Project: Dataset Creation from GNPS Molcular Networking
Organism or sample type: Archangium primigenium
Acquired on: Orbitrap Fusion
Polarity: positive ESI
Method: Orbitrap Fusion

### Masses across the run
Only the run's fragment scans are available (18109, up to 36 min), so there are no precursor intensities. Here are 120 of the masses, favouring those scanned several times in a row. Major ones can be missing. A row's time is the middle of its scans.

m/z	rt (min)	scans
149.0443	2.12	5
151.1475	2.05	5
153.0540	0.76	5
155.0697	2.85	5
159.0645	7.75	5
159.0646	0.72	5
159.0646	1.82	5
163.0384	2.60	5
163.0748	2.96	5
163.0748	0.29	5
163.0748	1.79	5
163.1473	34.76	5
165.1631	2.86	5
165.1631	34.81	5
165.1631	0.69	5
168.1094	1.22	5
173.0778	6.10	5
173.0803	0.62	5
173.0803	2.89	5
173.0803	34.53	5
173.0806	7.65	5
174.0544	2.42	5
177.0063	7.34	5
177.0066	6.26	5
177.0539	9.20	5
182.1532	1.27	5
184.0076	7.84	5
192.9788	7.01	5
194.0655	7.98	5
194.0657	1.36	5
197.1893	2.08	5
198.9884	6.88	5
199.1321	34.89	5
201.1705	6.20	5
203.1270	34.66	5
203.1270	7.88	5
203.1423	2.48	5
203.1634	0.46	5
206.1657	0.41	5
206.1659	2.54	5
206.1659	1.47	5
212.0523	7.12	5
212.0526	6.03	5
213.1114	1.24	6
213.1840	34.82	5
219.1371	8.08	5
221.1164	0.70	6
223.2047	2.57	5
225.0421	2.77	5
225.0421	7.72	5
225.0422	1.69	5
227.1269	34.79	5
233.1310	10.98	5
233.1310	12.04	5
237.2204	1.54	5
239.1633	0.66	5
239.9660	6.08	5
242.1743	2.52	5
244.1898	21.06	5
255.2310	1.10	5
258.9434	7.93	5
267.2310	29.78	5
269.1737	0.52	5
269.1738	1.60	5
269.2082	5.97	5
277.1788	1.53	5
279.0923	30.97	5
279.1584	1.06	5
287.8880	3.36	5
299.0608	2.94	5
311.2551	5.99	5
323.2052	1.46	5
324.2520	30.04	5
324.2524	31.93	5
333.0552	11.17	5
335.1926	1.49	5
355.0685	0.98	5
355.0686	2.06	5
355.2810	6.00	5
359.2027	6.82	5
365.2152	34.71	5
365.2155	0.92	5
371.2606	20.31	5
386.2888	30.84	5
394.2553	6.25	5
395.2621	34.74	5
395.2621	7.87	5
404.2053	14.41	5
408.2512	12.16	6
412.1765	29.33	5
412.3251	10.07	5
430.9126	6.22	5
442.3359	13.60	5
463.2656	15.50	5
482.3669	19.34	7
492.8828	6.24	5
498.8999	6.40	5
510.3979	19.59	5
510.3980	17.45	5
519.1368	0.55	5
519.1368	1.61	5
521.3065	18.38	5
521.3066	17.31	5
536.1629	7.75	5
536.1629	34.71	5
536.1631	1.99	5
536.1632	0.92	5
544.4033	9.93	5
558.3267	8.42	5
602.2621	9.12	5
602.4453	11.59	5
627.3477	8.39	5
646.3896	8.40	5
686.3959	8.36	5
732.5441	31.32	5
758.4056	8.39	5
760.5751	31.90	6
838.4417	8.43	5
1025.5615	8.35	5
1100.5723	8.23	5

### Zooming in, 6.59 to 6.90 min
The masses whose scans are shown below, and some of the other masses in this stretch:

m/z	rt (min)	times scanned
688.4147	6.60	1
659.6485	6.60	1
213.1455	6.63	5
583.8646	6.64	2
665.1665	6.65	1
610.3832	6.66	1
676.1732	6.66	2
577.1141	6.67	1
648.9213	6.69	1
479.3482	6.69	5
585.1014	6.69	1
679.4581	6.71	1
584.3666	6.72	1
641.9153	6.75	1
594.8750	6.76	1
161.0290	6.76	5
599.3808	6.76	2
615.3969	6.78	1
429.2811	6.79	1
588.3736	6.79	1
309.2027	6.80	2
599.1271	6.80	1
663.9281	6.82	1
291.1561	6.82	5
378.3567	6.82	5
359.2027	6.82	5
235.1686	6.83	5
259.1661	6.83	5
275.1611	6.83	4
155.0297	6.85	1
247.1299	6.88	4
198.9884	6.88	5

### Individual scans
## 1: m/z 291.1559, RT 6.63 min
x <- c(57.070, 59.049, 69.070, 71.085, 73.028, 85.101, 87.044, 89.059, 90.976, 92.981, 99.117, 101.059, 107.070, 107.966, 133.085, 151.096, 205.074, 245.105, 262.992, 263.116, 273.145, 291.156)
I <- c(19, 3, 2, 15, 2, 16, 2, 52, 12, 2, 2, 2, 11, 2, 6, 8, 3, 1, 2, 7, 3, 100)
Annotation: Small ions: 151.096 C6H15O4+, 107.070 C4H11O3+, 89.059 C4H9O2+, 85.101 C6H13+, 71.085 C5H11+, 57.070 C4H9+. Possible markers: 89.059 (polyethylene glycol unit). Formula candidates: C15H24NaO4+, score 0.12. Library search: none.

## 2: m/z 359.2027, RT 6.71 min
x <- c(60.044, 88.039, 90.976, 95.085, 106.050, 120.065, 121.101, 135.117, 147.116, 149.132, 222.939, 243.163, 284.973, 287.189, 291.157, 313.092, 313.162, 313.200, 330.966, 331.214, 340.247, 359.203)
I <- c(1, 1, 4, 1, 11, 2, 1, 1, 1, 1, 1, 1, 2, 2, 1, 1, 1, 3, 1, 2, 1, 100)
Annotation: Best ion formula, uncertain: C16H32NaO7+. This ion alone may not settle the call.

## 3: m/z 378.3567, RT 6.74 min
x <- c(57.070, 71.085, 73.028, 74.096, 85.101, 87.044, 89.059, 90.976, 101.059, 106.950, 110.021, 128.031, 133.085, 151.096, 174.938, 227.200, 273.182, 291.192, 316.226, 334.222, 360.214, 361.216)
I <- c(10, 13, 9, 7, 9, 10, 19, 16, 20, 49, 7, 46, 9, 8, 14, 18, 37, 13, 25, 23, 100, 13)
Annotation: Best ion formula, uncertain: C21H48NO4+. This scan alone may not settle the call.

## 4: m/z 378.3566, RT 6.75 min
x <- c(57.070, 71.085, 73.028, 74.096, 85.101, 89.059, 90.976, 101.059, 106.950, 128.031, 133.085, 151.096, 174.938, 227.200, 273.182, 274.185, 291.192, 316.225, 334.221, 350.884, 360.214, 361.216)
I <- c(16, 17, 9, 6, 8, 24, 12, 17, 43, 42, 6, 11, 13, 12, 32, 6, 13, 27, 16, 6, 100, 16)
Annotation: Best ion formula, uncertain: C21H48NO4+. This scan alone may not settle the call.

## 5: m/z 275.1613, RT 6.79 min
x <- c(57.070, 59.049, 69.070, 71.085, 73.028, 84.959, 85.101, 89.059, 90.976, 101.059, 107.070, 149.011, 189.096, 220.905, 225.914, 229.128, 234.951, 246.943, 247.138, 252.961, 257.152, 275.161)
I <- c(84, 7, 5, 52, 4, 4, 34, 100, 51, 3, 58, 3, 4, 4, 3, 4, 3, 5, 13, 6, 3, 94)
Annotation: Small ions: 107.070 C4H11O3+, 89.059 C4H9O2+, 85.101 C6H13+, 71.085 C5H11+, 59.049 C3H7O+, 57.070 C4H9+. Possible markers: 89.059 (polyethylene glycol unit). Formula: undetermined. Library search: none.

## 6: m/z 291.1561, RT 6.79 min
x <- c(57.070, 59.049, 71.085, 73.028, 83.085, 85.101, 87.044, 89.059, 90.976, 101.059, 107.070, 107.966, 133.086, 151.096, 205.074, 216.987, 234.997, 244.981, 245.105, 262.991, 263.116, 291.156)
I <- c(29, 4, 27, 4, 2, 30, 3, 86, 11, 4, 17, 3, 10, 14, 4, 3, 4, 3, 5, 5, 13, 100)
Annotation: Small ions: 151.096 C6H15O4+, 107.070 C4H11O3+, 89.059 C4H9O2+, 85.101 C6H13+, 71.085 C5H11+, 57.070 C4H9+. Possible markers: 89.059 (polyethylene glycol unit). Formula: undetermined. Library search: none.

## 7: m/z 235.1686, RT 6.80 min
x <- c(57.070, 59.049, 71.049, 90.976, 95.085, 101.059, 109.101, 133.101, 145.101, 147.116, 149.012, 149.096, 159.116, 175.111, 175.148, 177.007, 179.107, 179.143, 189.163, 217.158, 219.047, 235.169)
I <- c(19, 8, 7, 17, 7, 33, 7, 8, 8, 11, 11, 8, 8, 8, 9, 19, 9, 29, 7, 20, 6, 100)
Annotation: Ion formula C15H23O2+; adduct and structure open. Confidence 1.00.
Assigned peaks:
  235.169: precursor
  217.158: C15H21O+ (loss of H2O)
  189.163: C14H21+ (loss of CH2O2)
  179.143: C12H19O+ (loss of C3H4O)
  179.107: C11H15O2+ (loss of C4H8)
  175.148: C13H19+ (loss of C2H4O2)
  175.111: C12H15O+ (loss of C3H8O)
  159.116: C12H15+ (loss of C3H8O2)
  149.096: C10H13O+ (loss of C5H10O)
  147.116: C11H15+ (loss of C4H8O2)
  145.101: C11H13+ (loss of C4H10O2)
  109.101: C8H13+
  101.059: C5H9O2+
  95.085: C7H11+
  71.049: C4H7O+
  59.049: C3H7O+
  57.070: C4H9+

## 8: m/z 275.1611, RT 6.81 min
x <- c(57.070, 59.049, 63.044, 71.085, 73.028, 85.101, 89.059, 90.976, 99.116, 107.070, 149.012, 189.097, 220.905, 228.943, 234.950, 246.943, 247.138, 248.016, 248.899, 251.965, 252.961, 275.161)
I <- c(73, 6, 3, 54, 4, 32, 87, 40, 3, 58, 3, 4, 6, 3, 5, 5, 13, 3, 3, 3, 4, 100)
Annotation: Small ions: 107.070 C4H11O3+, 89.059 C4H9O2+, 85.101 C6H13+, 71.085 C5H11+, 59.049 C3H7O+, 57.070 C4H9+. Possible markers: 89.059 (polyethylene glycol unit). Formula: undetermined. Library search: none.

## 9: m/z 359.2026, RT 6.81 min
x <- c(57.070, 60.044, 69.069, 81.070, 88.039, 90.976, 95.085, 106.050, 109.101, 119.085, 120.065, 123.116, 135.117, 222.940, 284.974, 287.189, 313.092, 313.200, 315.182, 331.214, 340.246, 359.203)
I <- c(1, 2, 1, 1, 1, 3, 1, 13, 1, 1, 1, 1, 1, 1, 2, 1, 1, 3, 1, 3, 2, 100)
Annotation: Best ion formula, uncertain: C16H32NaO7+. This ion alone may not settle the call.

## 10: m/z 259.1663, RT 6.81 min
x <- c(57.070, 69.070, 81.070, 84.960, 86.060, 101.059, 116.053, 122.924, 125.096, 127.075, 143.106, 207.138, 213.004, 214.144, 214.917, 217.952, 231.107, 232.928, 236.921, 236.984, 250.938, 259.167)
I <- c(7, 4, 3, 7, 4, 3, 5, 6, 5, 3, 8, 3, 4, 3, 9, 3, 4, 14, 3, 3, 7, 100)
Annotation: Best ion formula, uncertain: C15H24NaO2+. This ion alone may not settle the call.

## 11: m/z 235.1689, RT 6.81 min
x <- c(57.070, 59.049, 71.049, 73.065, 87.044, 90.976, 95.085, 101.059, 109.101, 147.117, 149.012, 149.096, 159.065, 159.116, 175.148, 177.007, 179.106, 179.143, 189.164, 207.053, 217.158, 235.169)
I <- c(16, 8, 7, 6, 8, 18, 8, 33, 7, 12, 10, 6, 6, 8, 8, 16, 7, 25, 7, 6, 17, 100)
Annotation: Likely formula C15H22O2 ([M+H]+, ion C15H23O2+). Confidence 0.77.
Assigned peaks:
  235.169: precursor
  217.158: C15H21O+ (loss of H2O)
  189.164: C14H21+ (loss of CH2O2)
  179.143: C12H19O+ (loss of C3H4O)
  179.106: C11H15O2+ (loss of C4H8)
  175.148: C13H19+ (loss of C2H4O2)
  159.116: C12H15+ (loss of C3H8O2)
  149.096: C10H13O+ (loss of C5H10O)
  147.117: C11H15+ (loss of C4H8O2)
  109.101: C8H13+
  101.059: C5H9O2+
  95.085: C7H11+
  87.044: C4H7O2+
  73.065: C4H9O+
  71.049: C4H7O+
  59.049: C3H7O+
  57.070: C4H9+

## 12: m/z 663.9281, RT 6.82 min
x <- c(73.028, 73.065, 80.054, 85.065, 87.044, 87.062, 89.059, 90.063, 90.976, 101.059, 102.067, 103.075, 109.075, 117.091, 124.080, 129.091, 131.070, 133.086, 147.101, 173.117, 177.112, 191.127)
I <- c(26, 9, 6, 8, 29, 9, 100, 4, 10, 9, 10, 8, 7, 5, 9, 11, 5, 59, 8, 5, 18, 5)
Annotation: Small ions: 147.101 C7H15O3+, 131.070 C6H11O3+, 129.091 C7H13O2+, 117.091 C6H13O2+, 103.075 C5H11O2+, 101.059 C5H9O2+, 89.059 C4H9O2+, 87.044 C4H7O2+, 85.065 C5H9O+, 73.065 C4H9O+, 73.028 C3H5O2+. Possible markers: 89.059 (polyethylene glycol unit). Formula: undetermined. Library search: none.

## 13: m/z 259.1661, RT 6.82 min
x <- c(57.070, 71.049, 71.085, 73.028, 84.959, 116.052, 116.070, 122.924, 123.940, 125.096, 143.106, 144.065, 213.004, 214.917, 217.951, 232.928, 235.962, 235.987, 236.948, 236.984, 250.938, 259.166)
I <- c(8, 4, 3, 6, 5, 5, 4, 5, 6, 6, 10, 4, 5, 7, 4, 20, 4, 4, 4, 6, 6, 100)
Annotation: Ion formula C15H24NaO2+; adduct and structure open. This ion alone may not settle the call.

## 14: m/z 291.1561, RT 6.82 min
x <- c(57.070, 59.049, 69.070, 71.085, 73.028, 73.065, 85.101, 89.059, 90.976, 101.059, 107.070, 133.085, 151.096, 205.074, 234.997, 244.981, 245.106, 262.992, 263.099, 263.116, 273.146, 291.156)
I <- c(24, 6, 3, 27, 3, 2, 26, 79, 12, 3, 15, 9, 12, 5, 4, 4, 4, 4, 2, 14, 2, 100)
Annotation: Small ions: 151.096 C6H15O4+, 107.070 C4H11O3+, 89.059 C4H9O2+, 85.101 C6H13+, 71.085 C5H11+, 59.049 C3H7O+, 57.070 C4H9+. Possible markers: 89.059 (polyethylene glycol unit). Formula: undetermined. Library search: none.

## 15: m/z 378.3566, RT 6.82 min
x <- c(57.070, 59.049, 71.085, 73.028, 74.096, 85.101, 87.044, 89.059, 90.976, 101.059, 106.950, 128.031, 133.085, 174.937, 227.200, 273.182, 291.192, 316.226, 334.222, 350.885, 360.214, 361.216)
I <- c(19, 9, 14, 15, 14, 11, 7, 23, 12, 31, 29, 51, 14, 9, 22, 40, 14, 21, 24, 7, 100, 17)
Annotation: Best ion formula, uncertain: C21H48NO4+. This scan alone may not settle the call.

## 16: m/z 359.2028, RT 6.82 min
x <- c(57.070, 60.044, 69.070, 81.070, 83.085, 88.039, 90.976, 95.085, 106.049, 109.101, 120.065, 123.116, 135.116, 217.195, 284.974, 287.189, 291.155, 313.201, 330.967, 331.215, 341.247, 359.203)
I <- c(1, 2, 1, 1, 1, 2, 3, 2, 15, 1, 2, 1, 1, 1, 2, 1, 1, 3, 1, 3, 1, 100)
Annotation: Best ion formula, uncertain: C16H32NaO7+. This ion alone may not settle the call.

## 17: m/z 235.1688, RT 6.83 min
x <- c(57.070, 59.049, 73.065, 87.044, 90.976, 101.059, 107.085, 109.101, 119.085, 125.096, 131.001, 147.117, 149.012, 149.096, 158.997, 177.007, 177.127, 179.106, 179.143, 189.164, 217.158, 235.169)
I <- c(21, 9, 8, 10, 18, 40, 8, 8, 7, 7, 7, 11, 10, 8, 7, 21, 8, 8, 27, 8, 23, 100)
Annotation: Likely formula C15H22O2 ([M+H]+, ion C15H23O2+). Confidence 0.77.
Assigned peaks:
  235.169: precursor
  217.158: C15H21O+ (loss of H2O)
  189.164: C14H21+ (loss of CH2O2)
  179.143: C12H19O+ (loss of C3H4O)
  179.106: C11H15O2+ (loss of C4H8)
  177.127: C12H17O+ (loss of C3H6O)
  149.096: C10H13O+ (loss of C5H10O)
  147.117: C11H15+ (loss of C4H8O2)
  125.096: C8H13O+
  119.085: C9H11+
  109.101: C8H13+
  107.085: C8H11+
  101.059: C5H9O2+
  87.044: C4H7O2+
  73.065: C4H9O+
  59.049: C3H7O+
  57.070: C4H9+

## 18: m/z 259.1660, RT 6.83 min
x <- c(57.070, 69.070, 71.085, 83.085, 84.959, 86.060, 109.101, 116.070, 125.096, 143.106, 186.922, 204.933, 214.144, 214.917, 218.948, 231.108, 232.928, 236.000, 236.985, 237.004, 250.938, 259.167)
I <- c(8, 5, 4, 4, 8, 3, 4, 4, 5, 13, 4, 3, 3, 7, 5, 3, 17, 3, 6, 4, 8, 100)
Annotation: Ion formula C15H24NaO2+; adduct and structure open. This ion alone may not settle the call.

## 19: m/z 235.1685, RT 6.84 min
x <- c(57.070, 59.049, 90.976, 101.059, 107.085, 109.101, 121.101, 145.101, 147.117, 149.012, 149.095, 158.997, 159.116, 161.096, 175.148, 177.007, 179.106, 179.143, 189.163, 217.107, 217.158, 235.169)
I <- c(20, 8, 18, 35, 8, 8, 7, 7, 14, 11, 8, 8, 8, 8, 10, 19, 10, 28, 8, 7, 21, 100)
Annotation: Ion formula C15H23O2+; adduct and structure open. Confidence 1.00.
Assigned peaks:
  235.169: precursor
  217.158: C15H21O+ (loss of H2O)
  189.163: C14H21+ (loss of CH2O2)
  179.143: C12H19O+ (loss of C3H4O)
  179.106: C11H15O2+ (loss of C4H8)
  175.148: C13H19+ (loss of C2H4O2)
  161.096: C11H13O+ (loss of C4H10O)
  159.116: C12H15+ (loss of C3H8O2)
  149.095: C10H13O+ (loss of C5H10O)
  147.117: C11H15+ (loss of C4H8O2)
  145.101: C11H13+ (loss of C4H10O2)
  121.101: C9H13+
  109.101: C8H13+
  107.085: C8H11+
  101.059: C5H9O2+
  59.049: C3H7O+
  57.070: C4H9+

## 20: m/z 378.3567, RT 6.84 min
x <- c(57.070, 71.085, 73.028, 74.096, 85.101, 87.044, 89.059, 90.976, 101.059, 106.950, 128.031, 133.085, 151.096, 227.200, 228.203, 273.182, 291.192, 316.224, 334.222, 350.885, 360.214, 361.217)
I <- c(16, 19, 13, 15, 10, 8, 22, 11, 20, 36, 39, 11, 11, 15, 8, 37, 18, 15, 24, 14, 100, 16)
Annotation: Best ion formula, uncertain: C21H48NO4+. This scan alone may not settle the call.

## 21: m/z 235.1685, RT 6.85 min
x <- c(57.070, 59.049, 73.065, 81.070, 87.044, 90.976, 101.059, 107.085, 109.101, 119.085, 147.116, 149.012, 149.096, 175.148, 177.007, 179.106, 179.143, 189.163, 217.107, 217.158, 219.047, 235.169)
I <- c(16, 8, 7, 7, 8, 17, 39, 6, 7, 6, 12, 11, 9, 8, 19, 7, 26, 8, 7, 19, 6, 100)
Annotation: Likely formula C15H22O2 ([M+H]+, ion C15H23O2+). Confidence 0.77.
Assigned peaks:
  235.169: precursor
  217.158: C15H21O+ (loss of H2O)
  189.163: C14H21+ (loss of CH2O2)
  179.143: C12H19O+ (loss of C3H4O)
  179.106: C11H15O2+ (loss of C4H8)
  175.148: C13H19+ (loss of C2H4O2)
  149.096: C10H13O+ (loss of C5H10O)
  147.116: C11H15+ (loss of C4H8O2)
  119.085: C9H11+
  109.101: C8H13+
  107.085: C8H11+
  101.059: C5H9O2+
  87.044: C4H7O2+
  81.070: C6H9+
  73.065: C4H9O+
  59.049: C3H7O+
  57.070: C4H9+

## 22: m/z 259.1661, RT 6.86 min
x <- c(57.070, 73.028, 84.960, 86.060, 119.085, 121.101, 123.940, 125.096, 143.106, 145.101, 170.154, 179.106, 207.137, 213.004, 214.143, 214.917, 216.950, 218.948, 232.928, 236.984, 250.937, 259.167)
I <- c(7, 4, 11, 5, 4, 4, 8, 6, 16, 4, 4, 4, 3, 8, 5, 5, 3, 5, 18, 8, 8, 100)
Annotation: Ion formula C15H24NaO2+; adduct and structure open. This ion alone may not settle the call.

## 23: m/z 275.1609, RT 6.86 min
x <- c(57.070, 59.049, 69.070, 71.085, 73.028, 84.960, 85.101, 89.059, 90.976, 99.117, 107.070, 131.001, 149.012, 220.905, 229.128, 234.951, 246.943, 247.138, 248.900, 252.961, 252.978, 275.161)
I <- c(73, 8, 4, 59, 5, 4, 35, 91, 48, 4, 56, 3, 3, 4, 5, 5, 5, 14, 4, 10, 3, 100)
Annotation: Likely formula C15H24O3 ([M+Na]+, ion C15H24NaO3+). This ion alone may not settle the call. Confidence 0.80.
Assigned peaks:
  275.161: precursor
  107.070: C4H11O3+
  99.117: C7H15+
  85.101: C6H13+
  73.028: C3H5O2+
  71.085: C5H11+
  69.070: C5H9+
  59.049: C3H7O+
  57.070: C4H9+

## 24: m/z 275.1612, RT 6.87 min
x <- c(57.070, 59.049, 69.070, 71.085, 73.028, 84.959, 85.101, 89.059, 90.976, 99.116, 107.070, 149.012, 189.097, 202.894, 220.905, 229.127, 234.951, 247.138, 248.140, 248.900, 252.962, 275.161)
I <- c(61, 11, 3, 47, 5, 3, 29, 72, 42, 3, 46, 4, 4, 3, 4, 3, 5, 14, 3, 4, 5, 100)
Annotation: Small ions: 107.070 C4H11O3+, 89.059 C4H9O2+, 85.101 C6H13+, 73.028 C3H5O2+, 71.085 C5H11+, 59.049 C3H7O+, 57.070 C4H9+. Possible markers: 89.059 (polyethylene glycol unit). Formula: undetermined. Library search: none.

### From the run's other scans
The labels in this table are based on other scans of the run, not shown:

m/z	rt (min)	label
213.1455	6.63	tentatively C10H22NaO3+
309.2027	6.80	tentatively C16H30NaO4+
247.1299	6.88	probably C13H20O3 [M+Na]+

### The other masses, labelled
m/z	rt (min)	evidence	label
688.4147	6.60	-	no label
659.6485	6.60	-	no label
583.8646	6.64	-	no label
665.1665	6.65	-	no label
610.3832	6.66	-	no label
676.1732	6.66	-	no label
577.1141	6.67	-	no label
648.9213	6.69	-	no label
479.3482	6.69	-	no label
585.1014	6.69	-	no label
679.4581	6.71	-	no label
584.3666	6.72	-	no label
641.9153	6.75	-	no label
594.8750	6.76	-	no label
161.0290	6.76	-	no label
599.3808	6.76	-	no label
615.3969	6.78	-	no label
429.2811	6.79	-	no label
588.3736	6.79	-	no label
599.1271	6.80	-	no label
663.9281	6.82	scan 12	no label
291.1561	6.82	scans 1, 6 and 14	no label
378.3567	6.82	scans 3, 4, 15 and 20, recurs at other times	tentatively C21H48NO4+ (perhaps background, or a peak's tail)
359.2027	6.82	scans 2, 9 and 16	tentatively C16H32NaO7+
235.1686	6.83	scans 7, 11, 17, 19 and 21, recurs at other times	probably C15H22O2 [M+H]+ (perhaps background, or a peak's tail)
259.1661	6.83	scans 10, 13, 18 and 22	tentatively C15H24NaO2+
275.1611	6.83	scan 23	probably C15H24O3 [M+Na]+
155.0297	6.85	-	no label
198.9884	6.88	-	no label